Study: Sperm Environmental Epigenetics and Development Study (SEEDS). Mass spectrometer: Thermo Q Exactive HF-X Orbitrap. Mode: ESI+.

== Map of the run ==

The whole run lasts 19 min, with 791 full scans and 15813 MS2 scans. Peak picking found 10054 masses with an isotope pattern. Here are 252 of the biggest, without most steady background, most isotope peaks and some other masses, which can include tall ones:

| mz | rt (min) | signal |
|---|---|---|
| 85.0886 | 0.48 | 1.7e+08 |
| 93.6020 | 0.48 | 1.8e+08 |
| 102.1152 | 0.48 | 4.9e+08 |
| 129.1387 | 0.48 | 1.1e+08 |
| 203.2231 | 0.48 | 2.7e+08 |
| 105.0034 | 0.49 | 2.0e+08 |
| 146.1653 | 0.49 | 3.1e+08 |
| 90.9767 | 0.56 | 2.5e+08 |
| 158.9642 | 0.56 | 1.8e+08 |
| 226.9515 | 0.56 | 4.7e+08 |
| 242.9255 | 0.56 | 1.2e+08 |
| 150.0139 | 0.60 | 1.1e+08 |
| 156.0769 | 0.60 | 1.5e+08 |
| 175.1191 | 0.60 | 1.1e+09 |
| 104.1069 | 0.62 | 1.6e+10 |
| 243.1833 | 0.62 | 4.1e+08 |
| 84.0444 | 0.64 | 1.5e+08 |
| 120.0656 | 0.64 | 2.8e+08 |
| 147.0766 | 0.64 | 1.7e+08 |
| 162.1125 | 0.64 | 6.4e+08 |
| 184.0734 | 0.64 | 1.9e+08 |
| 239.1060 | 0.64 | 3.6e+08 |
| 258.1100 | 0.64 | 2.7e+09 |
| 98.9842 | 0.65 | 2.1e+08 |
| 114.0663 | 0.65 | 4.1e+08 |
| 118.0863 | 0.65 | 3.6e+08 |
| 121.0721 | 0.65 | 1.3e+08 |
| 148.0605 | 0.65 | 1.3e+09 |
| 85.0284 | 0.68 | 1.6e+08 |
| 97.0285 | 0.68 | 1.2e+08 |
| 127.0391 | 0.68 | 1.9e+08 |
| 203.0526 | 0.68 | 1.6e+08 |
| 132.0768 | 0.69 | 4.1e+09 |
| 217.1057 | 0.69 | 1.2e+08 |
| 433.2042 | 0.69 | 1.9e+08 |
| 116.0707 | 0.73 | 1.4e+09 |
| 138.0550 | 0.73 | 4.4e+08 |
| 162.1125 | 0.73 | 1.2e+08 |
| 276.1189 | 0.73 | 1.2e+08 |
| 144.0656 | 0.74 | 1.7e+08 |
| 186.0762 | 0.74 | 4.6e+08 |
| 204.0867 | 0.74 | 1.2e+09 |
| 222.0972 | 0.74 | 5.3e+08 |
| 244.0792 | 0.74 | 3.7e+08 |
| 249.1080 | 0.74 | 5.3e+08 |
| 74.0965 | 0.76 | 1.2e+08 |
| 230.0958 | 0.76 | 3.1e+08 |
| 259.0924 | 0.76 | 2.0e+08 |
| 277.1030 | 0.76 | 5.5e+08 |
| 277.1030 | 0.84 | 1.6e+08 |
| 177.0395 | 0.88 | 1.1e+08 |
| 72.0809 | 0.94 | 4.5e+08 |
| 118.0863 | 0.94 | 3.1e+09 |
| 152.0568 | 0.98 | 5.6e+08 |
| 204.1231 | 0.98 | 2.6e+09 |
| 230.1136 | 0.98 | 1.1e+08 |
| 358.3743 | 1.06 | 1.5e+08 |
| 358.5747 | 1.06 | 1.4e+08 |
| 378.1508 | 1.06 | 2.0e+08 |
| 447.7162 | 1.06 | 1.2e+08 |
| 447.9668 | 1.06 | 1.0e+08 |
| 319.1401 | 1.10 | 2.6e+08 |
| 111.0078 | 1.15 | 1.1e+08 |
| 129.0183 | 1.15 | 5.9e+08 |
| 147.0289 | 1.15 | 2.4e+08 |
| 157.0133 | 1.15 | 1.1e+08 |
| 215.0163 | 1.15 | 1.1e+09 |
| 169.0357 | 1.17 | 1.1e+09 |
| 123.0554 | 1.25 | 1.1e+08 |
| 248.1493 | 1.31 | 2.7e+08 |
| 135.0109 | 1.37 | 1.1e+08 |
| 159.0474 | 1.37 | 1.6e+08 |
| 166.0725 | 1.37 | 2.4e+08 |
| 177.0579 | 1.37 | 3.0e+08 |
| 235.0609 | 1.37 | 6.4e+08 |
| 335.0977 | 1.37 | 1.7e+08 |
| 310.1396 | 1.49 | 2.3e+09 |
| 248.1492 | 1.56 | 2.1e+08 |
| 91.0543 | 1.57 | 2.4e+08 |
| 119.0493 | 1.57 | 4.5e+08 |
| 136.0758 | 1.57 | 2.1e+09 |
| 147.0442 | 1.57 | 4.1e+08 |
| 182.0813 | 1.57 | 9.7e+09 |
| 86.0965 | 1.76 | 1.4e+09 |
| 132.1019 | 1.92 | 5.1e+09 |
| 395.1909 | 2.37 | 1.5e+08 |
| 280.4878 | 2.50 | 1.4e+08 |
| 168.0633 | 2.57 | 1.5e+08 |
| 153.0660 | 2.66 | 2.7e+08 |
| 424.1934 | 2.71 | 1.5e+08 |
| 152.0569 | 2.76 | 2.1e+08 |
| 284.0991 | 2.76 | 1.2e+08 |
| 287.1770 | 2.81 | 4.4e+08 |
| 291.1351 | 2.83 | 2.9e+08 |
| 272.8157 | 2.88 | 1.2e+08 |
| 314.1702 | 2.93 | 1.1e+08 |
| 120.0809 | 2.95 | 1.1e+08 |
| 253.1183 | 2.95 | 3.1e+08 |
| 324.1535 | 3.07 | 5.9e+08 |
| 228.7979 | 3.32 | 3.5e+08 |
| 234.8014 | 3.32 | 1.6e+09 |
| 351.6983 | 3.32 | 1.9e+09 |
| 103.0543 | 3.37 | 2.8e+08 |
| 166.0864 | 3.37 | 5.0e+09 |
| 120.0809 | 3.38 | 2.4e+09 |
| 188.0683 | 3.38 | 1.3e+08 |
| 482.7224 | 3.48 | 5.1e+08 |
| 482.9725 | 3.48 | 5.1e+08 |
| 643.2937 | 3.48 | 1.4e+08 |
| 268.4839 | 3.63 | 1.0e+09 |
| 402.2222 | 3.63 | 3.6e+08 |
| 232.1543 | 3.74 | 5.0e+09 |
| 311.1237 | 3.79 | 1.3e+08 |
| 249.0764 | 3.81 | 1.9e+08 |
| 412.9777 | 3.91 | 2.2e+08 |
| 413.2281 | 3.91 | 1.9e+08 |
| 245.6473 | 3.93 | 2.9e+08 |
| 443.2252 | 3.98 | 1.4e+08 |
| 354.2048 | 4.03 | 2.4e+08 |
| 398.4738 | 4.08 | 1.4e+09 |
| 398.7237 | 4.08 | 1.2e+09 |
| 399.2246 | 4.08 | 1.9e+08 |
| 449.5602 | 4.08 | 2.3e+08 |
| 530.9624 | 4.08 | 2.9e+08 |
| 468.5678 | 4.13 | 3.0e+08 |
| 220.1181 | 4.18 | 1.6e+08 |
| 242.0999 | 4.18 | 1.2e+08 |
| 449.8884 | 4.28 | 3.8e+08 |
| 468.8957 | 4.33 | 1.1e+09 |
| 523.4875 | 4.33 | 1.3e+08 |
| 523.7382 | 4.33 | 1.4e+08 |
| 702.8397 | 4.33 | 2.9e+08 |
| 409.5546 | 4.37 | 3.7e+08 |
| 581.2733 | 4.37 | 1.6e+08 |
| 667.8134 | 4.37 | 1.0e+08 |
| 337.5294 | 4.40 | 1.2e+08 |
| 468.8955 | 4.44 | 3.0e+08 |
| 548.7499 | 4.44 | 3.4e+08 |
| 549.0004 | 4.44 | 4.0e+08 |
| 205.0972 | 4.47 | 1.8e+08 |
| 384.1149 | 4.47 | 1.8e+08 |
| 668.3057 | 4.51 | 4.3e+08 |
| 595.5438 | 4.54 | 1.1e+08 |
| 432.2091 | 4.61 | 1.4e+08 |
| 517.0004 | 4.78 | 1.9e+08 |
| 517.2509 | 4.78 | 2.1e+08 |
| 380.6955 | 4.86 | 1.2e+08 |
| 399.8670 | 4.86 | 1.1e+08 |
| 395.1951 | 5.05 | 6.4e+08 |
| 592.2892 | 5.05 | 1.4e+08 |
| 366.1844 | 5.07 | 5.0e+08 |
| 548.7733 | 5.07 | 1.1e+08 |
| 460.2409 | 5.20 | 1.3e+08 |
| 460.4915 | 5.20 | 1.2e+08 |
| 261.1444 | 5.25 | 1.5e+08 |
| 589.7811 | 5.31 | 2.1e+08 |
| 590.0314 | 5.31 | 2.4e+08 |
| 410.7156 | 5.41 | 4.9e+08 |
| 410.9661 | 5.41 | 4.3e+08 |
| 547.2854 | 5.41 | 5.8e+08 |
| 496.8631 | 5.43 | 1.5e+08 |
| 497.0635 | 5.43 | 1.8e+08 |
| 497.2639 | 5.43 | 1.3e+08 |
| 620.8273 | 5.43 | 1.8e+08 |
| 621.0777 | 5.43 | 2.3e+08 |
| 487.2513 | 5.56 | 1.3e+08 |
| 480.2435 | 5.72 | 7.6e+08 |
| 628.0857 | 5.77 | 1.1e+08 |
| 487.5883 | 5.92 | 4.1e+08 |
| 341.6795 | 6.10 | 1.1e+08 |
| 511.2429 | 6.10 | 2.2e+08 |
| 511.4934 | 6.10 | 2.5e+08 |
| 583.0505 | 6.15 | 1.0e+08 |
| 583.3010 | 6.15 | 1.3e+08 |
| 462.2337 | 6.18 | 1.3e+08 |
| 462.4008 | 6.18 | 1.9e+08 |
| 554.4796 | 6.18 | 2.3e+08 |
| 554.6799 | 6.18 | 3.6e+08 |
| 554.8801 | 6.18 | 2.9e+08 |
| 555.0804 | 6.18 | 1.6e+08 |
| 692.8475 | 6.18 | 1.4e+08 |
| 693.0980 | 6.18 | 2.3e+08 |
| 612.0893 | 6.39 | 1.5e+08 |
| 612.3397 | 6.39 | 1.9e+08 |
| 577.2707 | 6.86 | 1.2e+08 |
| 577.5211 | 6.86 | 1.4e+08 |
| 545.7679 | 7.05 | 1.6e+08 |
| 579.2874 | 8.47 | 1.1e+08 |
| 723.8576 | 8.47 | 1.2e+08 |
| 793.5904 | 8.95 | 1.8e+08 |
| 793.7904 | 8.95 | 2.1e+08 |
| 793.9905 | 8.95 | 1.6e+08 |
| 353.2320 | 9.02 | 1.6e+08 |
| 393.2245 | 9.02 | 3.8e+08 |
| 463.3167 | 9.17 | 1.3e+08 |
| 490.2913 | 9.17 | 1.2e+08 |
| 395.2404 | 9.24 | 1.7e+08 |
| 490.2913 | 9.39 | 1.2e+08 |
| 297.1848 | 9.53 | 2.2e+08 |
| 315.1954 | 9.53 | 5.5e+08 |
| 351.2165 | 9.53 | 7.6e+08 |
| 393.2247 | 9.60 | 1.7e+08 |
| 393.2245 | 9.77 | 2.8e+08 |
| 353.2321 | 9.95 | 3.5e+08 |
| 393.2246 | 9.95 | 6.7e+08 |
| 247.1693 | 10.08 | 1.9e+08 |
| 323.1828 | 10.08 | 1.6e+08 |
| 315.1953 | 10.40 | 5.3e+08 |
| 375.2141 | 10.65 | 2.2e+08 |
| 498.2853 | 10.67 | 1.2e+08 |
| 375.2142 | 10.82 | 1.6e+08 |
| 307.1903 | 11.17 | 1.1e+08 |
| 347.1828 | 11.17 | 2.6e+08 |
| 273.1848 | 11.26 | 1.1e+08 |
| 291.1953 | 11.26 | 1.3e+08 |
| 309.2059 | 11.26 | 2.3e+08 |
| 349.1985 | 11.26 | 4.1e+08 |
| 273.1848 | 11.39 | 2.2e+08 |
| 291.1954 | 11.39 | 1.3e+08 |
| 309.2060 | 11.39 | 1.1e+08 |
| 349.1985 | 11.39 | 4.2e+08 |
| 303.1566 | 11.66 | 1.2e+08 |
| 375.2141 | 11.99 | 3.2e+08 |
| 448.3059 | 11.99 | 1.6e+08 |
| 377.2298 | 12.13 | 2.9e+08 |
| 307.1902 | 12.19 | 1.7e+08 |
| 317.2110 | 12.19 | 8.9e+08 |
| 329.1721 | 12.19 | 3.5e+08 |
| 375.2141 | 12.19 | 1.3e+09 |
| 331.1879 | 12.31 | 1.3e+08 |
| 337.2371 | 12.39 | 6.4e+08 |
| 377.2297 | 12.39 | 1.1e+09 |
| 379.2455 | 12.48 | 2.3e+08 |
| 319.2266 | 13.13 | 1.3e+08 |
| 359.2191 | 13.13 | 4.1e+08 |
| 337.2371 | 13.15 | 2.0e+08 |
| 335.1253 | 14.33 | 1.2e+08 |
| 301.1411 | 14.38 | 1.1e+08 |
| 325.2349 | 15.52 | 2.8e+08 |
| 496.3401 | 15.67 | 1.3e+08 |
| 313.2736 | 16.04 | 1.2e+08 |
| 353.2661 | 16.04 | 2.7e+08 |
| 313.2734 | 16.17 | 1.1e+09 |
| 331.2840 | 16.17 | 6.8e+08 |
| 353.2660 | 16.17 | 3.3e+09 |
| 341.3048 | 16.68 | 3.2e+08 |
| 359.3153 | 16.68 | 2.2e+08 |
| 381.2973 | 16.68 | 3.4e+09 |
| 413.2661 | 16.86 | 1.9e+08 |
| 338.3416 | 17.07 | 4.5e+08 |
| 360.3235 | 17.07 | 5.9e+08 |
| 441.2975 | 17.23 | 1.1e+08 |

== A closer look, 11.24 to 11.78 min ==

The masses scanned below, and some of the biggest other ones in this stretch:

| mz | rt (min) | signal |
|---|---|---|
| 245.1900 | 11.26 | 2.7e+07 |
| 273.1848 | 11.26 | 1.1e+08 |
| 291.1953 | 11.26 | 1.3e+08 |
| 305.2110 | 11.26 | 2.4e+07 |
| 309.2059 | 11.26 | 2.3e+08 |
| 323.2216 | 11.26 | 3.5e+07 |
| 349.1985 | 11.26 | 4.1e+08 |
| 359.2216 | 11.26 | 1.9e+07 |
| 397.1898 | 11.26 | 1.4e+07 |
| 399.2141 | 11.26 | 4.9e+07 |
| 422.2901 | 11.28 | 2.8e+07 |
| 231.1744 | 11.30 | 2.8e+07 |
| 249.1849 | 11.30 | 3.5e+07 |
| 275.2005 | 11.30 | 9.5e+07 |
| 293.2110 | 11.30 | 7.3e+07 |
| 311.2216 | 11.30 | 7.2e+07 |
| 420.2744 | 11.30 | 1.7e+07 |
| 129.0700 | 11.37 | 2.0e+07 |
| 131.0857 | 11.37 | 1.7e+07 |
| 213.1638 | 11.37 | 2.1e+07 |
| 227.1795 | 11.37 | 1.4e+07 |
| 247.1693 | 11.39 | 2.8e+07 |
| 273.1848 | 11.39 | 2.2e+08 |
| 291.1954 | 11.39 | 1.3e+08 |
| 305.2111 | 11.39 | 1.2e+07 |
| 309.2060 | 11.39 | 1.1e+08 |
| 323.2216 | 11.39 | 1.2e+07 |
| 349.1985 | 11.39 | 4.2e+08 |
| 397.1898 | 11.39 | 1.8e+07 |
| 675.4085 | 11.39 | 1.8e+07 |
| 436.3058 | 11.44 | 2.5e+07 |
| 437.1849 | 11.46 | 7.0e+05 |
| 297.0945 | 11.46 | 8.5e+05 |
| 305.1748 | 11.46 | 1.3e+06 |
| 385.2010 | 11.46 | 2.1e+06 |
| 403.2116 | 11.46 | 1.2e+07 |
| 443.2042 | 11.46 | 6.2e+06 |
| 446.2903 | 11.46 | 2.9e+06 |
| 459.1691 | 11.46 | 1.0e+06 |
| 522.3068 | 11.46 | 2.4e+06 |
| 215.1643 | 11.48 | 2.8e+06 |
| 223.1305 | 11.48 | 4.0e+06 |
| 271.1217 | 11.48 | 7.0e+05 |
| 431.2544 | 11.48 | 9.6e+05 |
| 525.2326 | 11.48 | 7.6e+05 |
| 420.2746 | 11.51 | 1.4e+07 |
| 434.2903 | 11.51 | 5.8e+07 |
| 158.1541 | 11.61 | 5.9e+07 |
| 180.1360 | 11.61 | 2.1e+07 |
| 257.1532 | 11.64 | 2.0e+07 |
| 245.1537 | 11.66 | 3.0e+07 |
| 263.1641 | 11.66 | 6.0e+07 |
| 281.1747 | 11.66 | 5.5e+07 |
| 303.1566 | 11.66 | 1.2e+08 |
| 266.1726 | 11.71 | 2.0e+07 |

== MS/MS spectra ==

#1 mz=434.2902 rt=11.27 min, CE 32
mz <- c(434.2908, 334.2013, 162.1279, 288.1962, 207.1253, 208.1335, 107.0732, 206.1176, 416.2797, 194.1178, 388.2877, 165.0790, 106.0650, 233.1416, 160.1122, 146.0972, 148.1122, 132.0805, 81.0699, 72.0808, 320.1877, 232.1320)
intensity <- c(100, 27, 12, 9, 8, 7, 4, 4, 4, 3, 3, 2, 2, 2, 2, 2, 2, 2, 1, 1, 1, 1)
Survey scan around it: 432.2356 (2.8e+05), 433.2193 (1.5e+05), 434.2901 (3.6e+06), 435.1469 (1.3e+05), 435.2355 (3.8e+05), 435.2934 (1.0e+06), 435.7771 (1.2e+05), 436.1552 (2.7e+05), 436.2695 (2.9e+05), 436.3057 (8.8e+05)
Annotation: Ion formula C25H40NO5+; adduct and structure open.
Peaks:
72.0808 C4H10N+
81.0699 C6H9+
106.0650 C7H8N+
107.0732 C7H9N+•
132.0805 C9H10N+
146.0972 C10H12N+
148.1122 C10H14N+
160.1122 C11H14N+
162.1279 C11H16N+
194.1178 C11H16NO2+
206.1176 C12H16NO2+
207.1253 C12H17NO2+•
208.1335 C12H18NO2+
288.1962 C18H26NO2+ loss of C7H14O3
334.2013 C19H28NO4+ loss of C6H12O
416.2797 C25H38NO4+ loss of H2O
434.2908 precursor

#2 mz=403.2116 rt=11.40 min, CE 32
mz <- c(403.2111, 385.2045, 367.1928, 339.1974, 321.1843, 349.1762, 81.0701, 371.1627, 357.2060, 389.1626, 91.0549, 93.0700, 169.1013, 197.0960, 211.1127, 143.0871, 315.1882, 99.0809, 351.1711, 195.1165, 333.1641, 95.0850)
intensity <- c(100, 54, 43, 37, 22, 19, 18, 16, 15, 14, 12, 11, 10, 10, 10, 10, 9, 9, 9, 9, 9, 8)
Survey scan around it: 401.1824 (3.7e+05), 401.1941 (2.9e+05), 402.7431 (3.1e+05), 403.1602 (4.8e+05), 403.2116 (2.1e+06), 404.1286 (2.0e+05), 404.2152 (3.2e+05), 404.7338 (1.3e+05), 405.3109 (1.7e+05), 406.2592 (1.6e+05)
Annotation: Ion formula C23H31O6+; adduct and structure open.

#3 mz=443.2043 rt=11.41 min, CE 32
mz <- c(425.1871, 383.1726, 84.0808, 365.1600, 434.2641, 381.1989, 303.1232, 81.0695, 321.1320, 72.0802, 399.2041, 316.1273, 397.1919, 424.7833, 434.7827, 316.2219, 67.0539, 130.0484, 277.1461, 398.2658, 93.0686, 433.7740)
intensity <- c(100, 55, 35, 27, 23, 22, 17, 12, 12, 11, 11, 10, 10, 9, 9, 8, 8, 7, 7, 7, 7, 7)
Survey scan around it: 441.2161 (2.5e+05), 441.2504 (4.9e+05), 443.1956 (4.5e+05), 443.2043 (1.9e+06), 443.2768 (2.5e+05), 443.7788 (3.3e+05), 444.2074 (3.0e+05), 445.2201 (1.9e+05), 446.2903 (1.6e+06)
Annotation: Small ions: 84.0808 C5H10N+, 81.0695 C6H9+, 67.0539 C5H7+. No formula scored well. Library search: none.

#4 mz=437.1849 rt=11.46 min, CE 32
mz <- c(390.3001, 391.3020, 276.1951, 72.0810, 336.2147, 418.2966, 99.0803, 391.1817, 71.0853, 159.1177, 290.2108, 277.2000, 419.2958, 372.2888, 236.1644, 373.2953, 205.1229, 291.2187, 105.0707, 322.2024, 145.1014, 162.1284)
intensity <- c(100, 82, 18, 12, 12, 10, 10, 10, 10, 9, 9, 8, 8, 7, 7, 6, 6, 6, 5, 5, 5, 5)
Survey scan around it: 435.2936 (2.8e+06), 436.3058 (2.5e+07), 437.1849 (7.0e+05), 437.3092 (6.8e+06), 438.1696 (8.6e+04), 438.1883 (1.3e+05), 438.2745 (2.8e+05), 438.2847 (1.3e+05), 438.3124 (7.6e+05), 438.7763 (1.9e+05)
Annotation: Small ions: 99.0803 C6H11O+, 72.0810 C4H10N+, 71.0853 C5H11+. No formula scored well. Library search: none. The spectrum may be mixed.

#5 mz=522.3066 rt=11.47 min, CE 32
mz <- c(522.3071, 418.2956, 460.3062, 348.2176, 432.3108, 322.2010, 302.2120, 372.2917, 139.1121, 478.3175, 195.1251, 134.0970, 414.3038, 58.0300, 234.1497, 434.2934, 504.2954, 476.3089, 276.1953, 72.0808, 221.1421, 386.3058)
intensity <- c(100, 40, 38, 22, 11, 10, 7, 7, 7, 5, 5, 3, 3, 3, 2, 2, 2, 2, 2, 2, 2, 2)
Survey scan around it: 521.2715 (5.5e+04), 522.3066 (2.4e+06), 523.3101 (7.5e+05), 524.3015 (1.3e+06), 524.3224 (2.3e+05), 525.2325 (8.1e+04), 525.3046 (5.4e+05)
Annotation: Level 4: C28H43NO8 | [M+H]+.
Peaks:
72.0808 C4H10N+
134.0970 C9H12N+
139.1121 C9H15O+
195.1251 C11H17NO2+•
234.1497 C14H20NO2+
276.1953 C17H26NO2+
302.2120 C19H28NO2+
322.2010 C18H28NO4+
348.2176 C20H30NO4+ loss of C8H14O4
386.3058 C25H40NO2+ loss of C3H4O6
418.2956 C25H40NO4+ loss of C3H4O4
432.3108 C26H42NO4+ loss of C2H2O4
460.3062 C27H42NO5+ loss of CH2O3
478.3175 C27H44NO6+ loss of CO2
504.2954 C28H42NO7+ loss of H2O
522.3071 precursor

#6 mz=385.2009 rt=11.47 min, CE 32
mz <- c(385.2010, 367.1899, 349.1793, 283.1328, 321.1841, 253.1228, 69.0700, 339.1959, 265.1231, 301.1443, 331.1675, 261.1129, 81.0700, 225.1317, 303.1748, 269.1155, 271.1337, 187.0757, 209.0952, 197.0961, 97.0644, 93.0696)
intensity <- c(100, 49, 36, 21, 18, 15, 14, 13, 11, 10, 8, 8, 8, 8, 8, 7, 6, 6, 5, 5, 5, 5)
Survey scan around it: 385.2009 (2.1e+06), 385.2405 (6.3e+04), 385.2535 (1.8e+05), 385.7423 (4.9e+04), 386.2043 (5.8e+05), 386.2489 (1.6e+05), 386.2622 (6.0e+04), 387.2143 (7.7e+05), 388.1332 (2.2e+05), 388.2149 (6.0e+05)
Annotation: Ion formula C23H29O5+; adduct and structure open.
Peaks:
69.0700 C5H9+
81.0700 C6H9+
93.0696 C7H9+
97.0644 C6H9O+
187.0757 C12H11O2+ loss of C11H18O3
197.0961 C14H13O+ loss of C9H16O4
253.1228 C17H17O2+ loss of C6H12O3
261.1129 C15H17O4+ loss of C8H12O
265.1231 C18H17O2+ loss of C5H12O3
271.1337 C17H19O3+ loss of C6H10O2
283.1328 C18H19O3+ loss of C5H10O2
301.1443 C18H21O4+ loss of C5H8O
303.1748 C22H23O+
339.1959 C22H27O3+ loss of CH2O2
349.1793 C23H25O3+ loss of 2 H2O
367.1899 C23H27O4+ loss of H2O
385.2010 precursor

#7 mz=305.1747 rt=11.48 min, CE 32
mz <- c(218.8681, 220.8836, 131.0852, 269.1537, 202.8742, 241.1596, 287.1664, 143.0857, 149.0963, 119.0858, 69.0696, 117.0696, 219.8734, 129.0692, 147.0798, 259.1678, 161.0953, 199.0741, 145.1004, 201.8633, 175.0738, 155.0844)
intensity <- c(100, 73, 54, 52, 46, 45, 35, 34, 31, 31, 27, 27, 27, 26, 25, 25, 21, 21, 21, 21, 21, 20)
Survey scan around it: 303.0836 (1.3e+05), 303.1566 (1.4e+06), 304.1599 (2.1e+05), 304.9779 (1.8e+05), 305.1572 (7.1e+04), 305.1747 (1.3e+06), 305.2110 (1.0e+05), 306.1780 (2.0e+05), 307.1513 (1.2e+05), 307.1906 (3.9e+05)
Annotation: Tentative composition C18H25O4+. A better scan would help confirm this.
Peaks:
69.0696 C5H9+
117.0696 C9H9+ loss of C9H16O4
119.0858 C9H11+ loss of C9H14O4
129.0692 C10H9+ loss of C8H16O4
131.0852 C10H11+ loss of C8H14O4
143.0857 C11H11+ loss of C7H14O4
145.1004 C11H13+ loss of C7H12O4
147.0798 C10H11O+ loss of C8H14O3
149.0963 C10H13O+ loss of C8H12O3
161.0953 C11H13O+ loss of C7H12O3
241.1596 C17H21O+ loss of CH2O2 + H2O
269.1537 C18H21O2+ loss of 2 H2O

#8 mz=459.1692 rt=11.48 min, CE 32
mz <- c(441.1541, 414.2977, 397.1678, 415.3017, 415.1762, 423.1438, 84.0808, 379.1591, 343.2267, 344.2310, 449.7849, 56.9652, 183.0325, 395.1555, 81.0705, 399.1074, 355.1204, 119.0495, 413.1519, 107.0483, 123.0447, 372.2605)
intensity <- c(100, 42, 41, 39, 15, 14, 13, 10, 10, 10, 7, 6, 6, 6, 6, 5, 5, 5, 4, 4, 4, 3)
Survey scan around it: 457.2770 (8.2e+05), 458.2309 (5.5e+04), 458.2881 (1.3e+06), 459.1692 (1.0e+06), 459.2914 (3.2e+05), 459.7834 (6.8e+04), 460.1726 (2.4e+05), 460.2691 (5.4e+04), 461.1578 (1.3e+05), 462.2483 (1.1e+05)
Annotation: Small ions: 84.0808 C5H10N+, 81.0705 C6H9+. No formula scored well. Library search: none.

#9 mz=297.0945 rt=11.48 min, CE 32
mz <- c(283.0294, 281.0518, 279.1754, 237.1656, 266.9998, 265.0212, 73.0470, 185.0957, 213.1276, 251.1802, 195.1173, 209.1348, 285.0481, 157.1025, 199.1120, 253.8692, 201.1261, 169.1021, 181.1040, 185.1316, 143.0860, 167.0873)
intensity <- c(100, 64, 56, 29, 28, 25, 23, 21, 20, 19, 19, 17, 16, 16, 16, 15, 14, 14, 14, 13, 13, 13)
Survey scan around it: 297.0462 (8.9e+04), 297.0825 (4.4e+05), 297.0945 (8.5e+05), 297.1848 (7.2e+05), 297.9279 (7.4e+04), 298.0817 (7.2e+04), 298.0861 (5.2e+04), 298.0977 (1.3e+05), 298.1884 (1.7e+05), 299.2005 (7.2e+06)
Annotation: Tentative composition C12H18NaO7+. This spectrum alone may not be enough to confirm it. The spectrum may be mixed.

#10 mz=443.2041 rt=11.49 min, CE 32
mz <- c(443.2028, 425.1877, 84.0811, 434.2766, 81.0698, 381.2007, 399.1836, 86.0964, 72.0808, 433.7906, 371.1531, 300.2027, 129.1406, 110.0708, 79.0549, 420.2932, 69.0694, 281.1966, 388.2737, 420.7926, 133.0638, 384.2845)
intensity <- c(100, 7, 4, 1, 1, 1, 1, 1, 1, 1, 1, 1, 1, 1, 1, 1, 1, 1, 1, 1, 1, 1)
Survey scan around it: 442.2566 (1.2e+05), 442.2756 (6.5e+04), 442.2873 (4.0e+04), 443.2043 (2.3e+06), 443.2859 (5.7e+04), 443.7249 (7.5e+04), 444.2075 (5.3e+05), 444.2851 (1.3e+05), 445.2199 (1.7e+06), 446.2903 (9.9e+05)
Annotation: Small ions: 110.0708 C5H8N3+, 86.0964 C5H12N+, 84.0811 C5H10N+, 81.0698 C6H9+, 72.0808 C4H10N+, 69.0694 C5H9+. No formula scored well. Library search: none.

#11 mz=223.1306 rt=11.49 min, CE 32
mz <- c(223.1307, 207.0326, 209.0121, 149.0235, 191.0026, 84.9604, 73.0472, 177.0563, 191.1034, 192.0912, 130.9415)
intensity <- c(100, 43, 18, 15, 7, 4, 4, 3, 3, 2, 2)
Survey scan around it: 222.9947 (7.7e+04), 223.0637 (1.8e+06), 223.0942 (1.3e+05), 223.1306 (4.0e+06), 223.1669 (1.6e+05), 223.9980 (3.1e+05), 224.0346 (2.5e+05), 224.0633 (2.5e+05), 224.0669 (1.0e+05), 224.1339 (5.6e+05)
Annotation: Likely siloxane background ion.

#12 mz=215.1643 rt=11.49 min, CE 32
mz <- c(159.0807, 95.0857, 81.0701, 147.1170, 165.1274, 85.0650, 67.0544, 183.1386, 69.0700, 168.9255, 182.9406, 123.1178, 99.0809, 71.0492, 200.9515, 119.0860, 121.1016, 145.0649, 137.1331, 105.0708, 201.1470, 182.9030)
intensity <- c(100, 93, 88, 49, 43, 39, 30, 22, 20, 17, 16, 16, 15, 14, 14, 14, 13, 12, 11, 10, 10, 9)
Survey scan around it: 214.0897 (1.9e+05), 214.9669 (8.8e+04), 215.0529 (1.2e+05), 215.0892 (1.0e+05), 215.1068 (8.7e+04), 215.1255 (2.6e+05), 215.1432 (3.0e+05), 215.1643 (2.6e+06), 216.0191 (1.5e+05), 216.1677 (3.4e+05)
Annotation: C12H23O3+; most likely C12H22O3 as [M+H]+. No structure assigned.
Peaks:
67.0544 C5H7+ loss of C7H16O3
69.0700 C5H9+ loss of C7H14O3
71.0492 C4H7O+ loss of C8H16O2
81.0701 C6H9+ loss of C6H14O3
85.0650 C5H9O+ loss of C7H14O2
95.0857 C7H11+ loss of C5H12O3
99.0809 C6H11O+ loss of C6H12O2
105.0708 C8H9+
119.0860 C9H11+
121.1016 C9H13+
123.1178 C9H15+ loss of C3H8O3
137.1331 C10H17+ loss of C2H6O3
147.1170 C11H15+
165.1274 C11H17O+
183.1386 C11H19O2+ loss of CH4O

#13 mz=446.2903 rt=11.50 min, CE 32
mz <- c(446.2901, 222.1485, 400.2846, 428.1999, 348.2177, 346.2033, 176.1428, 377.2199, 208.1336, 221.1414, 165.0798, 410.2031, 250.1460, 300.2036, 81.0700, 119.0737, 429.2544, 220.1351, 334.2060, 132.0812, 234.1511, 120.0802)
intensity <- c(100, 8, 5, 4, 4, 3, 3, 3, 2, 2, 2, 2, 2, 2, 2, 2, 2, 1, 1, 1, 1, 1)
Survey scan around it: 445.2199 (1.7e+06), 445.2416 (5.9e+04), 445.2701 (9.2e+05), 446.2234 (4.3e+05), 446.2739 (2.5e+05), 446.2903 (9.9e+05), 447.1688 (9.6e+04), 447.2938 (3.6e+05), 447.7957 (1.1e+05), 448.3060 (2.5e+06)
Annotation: Ion formula C26H40NO5+; adduct and structure open.
Peaks:
81.0700 C6H9+
119.0737 C8H9N+•
120.0802 C8H10N+
132.0812 C9H10N+
176.1428 C12H18N+
208.1336 C12H18NO2+
221.1414 C13H19NO2+•
222.1485 C13H20NO2+
348.2177 C20H30NO4+ loss of C6H10O
377.2199 C21H31NO5+•
400.2846 C25H38NO3+ loss of CH2O2
446.2901 precursor

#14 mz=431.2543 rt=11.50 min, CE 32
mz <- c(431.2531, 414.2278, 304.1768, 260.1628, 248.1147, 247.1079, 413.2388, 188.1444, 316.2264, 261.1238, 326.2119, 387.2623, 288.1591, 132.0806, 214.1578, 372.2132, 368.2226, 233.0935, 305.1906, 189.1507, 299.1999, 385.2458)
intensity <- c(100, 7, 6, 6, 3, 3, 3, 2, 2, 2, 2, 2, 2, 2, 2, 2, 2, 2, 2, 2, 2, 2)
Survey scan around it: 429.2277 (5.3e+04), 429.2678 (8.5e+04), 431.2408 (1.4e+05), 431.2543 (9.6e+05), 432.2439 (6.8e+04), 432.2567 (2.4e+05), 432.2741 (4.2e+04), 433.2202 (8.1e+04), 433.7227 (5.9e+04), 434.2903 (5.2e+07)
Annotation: Tentative composition C24H35N2O5+.
Peaks:
132.0806 C9H10N+
188.1444 C13H18N+
189.1507 C13H19N+•
247.1079 C13H15N2O3+ loss of C11H20O2
261.1238 C14H17N2O3+ loss of C10H18O2
288.1591 C17H22NO3+ loss of C7H13NO2
299.1999 C20H27O2+ loss of C4H8N2O3
305.1906 C22H25O+
316.2264 C20H30NO2+ loss of C4H5NO3
326.2119 C21H28NO2+ loss of C3H7NO3
368.2226 C23H30NO3+ loss of CH5NO2
414.2278 C24H32NO5+ loss of NH3
431.2531 precursor

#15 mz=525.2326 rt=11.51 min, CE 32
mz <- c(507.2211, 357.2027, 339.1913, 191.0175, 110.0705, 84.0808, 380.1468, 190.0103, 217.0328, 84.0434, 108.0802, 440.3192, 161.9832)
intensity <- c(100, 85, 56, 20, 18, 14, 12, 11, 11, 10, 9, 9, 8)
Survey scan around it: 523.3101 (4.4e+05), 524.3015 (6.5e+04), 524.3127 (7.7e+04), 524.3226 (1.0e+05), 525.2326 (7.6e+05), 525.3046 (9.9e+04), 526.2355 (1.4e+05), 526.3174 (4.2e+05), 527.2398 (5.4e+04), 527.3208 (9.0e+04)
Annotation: Small ions: 84.0808 C5H10N+. Formula candidates: C25H34N4NaO7+ 0.22. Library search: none.

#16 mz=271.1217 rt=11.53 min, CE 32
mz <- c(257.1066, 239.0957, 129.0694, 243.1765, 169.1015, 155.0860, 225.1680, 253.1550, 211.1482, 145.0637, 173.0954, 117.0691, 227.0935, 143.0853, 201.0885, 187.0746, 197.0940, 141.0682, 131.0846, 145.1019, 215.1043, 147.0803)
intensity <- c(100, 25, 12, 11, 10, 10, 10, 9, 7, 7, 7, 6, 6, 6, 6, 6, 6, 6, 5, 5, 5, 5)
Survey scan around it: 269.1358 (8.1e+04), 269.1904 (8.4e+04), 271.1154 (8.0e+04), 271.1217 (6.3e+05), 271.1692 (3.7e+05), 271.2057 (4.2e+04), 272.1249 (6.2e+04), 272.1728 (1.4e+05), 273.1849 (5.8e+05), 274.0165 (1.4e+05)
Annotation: Likely metal adduct ion. A better scan would help confirm this.

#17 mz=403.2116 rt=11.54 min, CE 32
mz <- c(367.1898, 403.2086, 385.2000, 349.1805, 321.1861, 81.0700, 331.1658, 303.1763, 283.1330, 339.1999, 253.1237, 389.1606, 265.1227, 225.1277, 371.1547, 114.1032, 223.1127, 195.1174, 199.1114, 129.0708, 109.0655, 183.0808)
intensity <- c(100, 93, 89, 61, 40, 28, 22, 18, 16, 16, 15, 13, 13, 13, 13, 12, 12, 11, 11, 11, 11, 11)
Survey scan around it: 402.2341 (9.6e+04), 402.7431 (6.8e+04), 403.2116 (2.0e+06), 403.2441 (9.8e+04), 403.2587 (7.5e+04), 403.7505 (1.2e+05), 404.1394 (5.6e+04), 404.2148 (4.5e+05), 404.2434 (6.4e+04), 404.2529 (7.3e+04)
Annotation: Neutral losses: 2 H2O to 367.1898, 3 H2O to 349.1805. Small ions: 114.1032 C5H12N3+, 81.0700 C6H9+. No formula scored well. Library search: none.

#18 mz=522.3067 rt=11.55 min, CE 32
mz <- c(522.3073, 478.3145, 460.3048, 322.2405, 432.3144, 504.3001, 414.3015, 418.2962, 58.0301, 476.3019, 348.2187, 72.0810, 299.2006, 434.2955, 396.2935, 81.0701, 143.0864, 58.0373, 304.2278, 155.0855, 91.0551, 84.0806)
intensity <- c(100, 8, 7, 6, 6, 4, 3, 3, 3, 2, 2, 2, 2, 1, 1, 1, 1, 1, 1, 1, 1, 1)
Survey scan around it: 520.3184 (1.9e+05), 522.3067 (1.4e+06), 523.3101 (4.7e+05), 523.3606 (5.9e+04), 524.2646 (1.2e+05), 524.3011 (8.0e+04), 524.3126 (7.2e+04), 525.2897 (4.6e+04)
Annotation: Neutral losses: CH2O2 to 476.3019. Small ions: 155.0855 C12H11+, 84.0806 C5H10N+, 81.0701 C6H9+, 72.0810 C4H10N+. No formula scored well. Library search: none.

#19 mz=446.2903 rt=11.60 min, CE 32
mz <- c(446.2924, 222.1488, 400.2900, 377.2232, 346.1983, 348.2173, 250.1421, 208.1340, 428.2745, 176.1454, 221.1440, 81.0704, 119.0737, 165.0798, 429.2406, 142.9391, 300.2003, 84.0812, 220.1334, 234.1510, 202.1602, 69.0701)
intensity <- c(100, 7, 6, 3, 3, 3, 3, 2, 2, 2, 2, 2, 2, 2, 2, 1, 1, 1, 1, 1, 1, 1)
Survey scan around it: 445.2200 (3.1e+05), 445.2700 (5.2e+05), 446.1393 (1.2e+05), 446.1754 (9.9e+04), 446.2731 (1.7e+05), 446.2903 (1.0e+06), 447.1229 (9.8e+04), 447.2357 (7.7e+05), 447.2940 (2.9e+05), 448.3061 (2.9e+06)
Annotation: Tentative composition C26H40NO5+. A better scan would help confirm this.

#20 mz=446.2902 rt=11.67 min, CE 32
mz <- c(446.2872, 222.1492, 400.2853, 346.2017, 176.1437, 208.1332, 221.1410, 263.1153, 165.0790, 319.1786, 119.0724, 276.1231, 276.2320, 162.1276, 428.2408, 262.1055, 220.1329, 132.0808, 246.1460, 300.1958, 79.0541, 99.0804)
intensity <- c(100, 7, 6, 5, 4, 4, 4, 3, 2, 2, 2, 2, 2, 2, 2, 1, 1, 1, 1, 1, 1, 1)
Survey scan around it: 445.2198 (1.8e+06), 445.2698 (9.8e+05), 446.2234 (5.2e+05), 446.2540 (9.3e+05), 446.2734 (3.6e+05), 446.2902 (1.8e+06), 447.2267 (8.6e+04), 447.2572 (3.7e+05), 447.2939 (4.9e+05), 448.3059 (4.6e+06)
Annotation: Neutral losses: CH2O2 to 400.2853. Formula candidates: C26H40NO5+ 0.94. If right, neutral C26H39NO5, [M+H]+. Assuming C26H40NO5+: peaks explained: 400.2853 C25H38NO3+, 346.2017 C20H28NO4+, 300.1958 C19H26NO2+, 276.2320 C18H30NO+, 276.1231 C15H18NO4+, 222.1492 C13H20NO2+, 220.1329 C13H18NO2+, 208.1332 C12H18NO2+, 176.1437 C12H18N+, 162.1276 C11H16N+, 132.0808 C9H10N+, 99.0804 C6H11O+, 79.0541 C6H7+. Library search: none. The spectrum may be mixed.

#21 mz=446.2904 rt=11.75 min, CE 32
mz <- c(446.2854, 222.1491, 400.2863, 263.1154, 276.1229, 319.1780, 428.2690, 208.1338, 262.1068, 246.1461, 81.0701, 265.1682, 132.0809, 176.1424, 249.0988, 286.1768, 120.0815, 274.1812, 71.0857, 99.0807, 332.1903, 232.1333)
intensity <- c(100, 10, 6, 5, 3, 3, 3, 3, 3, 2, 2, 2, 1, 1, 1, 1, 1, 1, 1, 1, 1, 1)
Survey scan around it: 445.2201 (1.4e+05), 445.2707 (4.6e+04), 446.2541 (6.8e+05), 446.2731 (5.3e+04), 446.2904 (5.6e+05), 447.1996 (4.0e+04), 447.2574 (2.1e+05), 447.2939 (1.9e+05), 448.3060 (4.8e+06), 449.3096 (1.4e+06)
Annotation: Neutral losses: CH2O2 to 400.2863. Formula candidates: C26H40NO5+ 0.93. If right, neutral C26H39NO5, [M+H]+. Assuming C26H40NO5+: fragment formulas: 400.2863 C25H38NO3+, 276.1229 C15H18NO4+, 274.1812 C17H24NO2+, 262.1068 C14H16NO4+, 232.1333 C14H18NO2+, 222.1491 C13H20NO2+, 208.1338 C12H18NO2+, 132.0809 C9H10N+, 120.0815 C8H10N+, 99.0807 C6H11O+, 81.0701 C6H9+, 71.0857 C5H11+. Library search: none. The spectrum may be mixed.

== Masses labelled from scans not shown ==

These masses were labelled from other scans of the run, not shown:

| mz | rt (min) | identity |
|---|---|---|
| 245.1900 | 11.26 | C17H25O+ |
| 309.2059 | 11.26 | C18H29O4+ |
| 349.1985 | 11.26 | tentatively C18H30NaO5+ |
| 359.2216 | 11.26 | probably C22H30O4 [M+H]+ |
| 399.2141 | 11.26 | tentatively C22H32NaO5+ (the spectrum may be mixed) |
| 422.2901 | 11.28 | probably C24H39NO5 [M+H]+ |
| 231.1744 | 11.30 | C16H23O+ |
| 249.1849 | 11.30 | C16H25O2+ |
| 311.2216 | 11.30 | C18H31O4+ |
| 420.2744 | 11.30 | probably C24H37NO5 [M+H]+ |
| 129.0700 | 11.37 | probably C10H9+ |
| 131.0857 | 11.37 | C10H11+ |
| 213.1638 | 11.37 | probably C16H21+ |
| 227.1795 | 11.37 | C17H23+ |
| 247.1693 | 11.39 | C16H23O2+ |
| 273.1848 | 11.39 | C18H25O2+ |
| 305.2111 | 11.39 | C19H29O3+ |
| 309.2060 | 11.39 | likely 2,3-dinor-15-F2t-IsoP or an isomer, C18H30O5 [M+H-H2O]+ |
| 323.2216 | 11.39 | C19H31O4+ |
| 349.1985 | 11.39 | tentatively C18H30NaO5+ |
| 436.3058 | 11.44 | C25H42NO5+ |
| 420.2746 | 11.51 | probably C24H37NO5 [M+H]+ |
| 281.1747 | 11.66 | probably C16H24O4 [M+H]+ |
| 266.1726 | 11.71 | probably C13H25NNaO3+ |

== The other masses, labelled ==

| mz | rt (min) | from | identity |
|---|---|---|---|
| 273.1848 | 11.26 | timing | probably [M+H-2H2O]+ of the molecule that gives 309.2059 (C18H28O4) |
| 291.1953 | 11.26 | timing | probably [M+H-H2O]+ of the molecule that gives 309.2059 (C18H28O4) |
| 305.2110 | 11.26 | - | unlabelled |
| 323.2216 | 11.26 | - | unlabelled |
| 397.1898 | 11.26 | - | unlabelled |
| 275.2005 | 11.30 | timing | probably [M+H-2H2O]+ of the molecule that gives 311.2216 (C18H30O4) |
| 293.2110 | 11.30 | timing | probably [M+H-H2O]+ of the molecule that gives 311.2216 (C18H30O4) |
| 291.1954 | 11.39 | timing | probably [M+H-2H2O]+ of the molecule that gives 309.2060 (likely 2,3-dinor-15-F2t-IsoP or an isomer) |
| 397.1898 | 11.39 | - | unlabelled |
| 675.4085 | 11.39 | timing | probably [2M+Na]+ of the molecule that gives 309.2060 (likely 2,3-dinor-15-F2t-IsoP or an isomer) |
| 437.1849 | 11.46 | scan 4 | unlabelled |
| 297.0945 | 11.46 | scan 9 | tentatively C12H18NaO7+ (the spectrum may be mixed) |
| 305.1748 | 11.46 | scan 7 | tentatively C18H25O4+ |
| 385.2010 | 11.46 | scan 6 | C23H29O5+ |
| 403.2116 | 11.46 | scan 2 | probably C23H31O6+ |
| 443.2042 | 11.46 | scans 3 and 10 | unlabelled |
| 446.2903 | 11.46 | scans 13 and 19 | C26H40NO5+ |
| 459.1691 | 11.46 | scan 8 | unlabelled |
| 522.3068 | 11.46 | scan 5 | probably C28H43NO8 [M+H]+ |
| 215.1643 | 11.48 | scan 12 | probably C12H22O3 [M+H]+ |
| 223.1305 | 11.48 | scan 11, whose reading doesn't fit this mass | unlabelled |
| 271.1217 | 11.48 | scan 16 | probably a metal adduct ion |
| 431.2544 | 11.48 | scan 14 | tentatively C24H35N2O5+ |
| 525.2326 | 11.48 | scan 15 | unlabelled |
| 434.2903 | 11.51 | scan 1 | C25H40NO5+ |
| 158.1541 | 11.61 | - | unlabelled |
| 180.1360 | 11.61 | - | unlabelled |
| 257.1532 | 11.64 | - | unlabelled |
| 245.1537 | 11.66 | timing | probably [M+H-2H2O]+ of the molecule that gives 281.1747 (C16H24O4) |
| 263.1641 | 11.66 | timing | probably [M+H-H2O]+ of the molecule that gives 281.1747 (C16H24O4) |
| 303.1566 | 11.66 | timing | probably [M+Na]+ of the molecule that gives 281.1747 (C16H24O4) |

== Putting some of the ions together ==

- At 11.26 min, 3 masses probably come from one molecule, C18H28O4: 309.2059 [M+H]+, 291.1953 [M+H-H2O]+ and 273.1848 [M+H-2H2O]+.
- At 11.30 min, 3 masses probably come from one molecule, C18H30O4: 311.2216 [M+H]+, 293.2110 [M+H-H2O]+ and 275.2005 [M+H-2H2O]+.
- At 11.39 min, 3 masses probably come from one molecule, likely 2,3-dinor-15-F2t-IsoP or an isomer (C18H30O5): 309.2060 [M+H-H2O]+, 291.1954 [M+H-2H2O]+ and 675.4085 [2M+Na]+.
- At 11.66 min, 4 masses probably come from one molecule, C16H24O4: 281.1747 [M+H]+, 303.1566 [M+Na]+, 263.1641 [M+H-H2O]+ and 245.1537 [M+H-2H2O]+.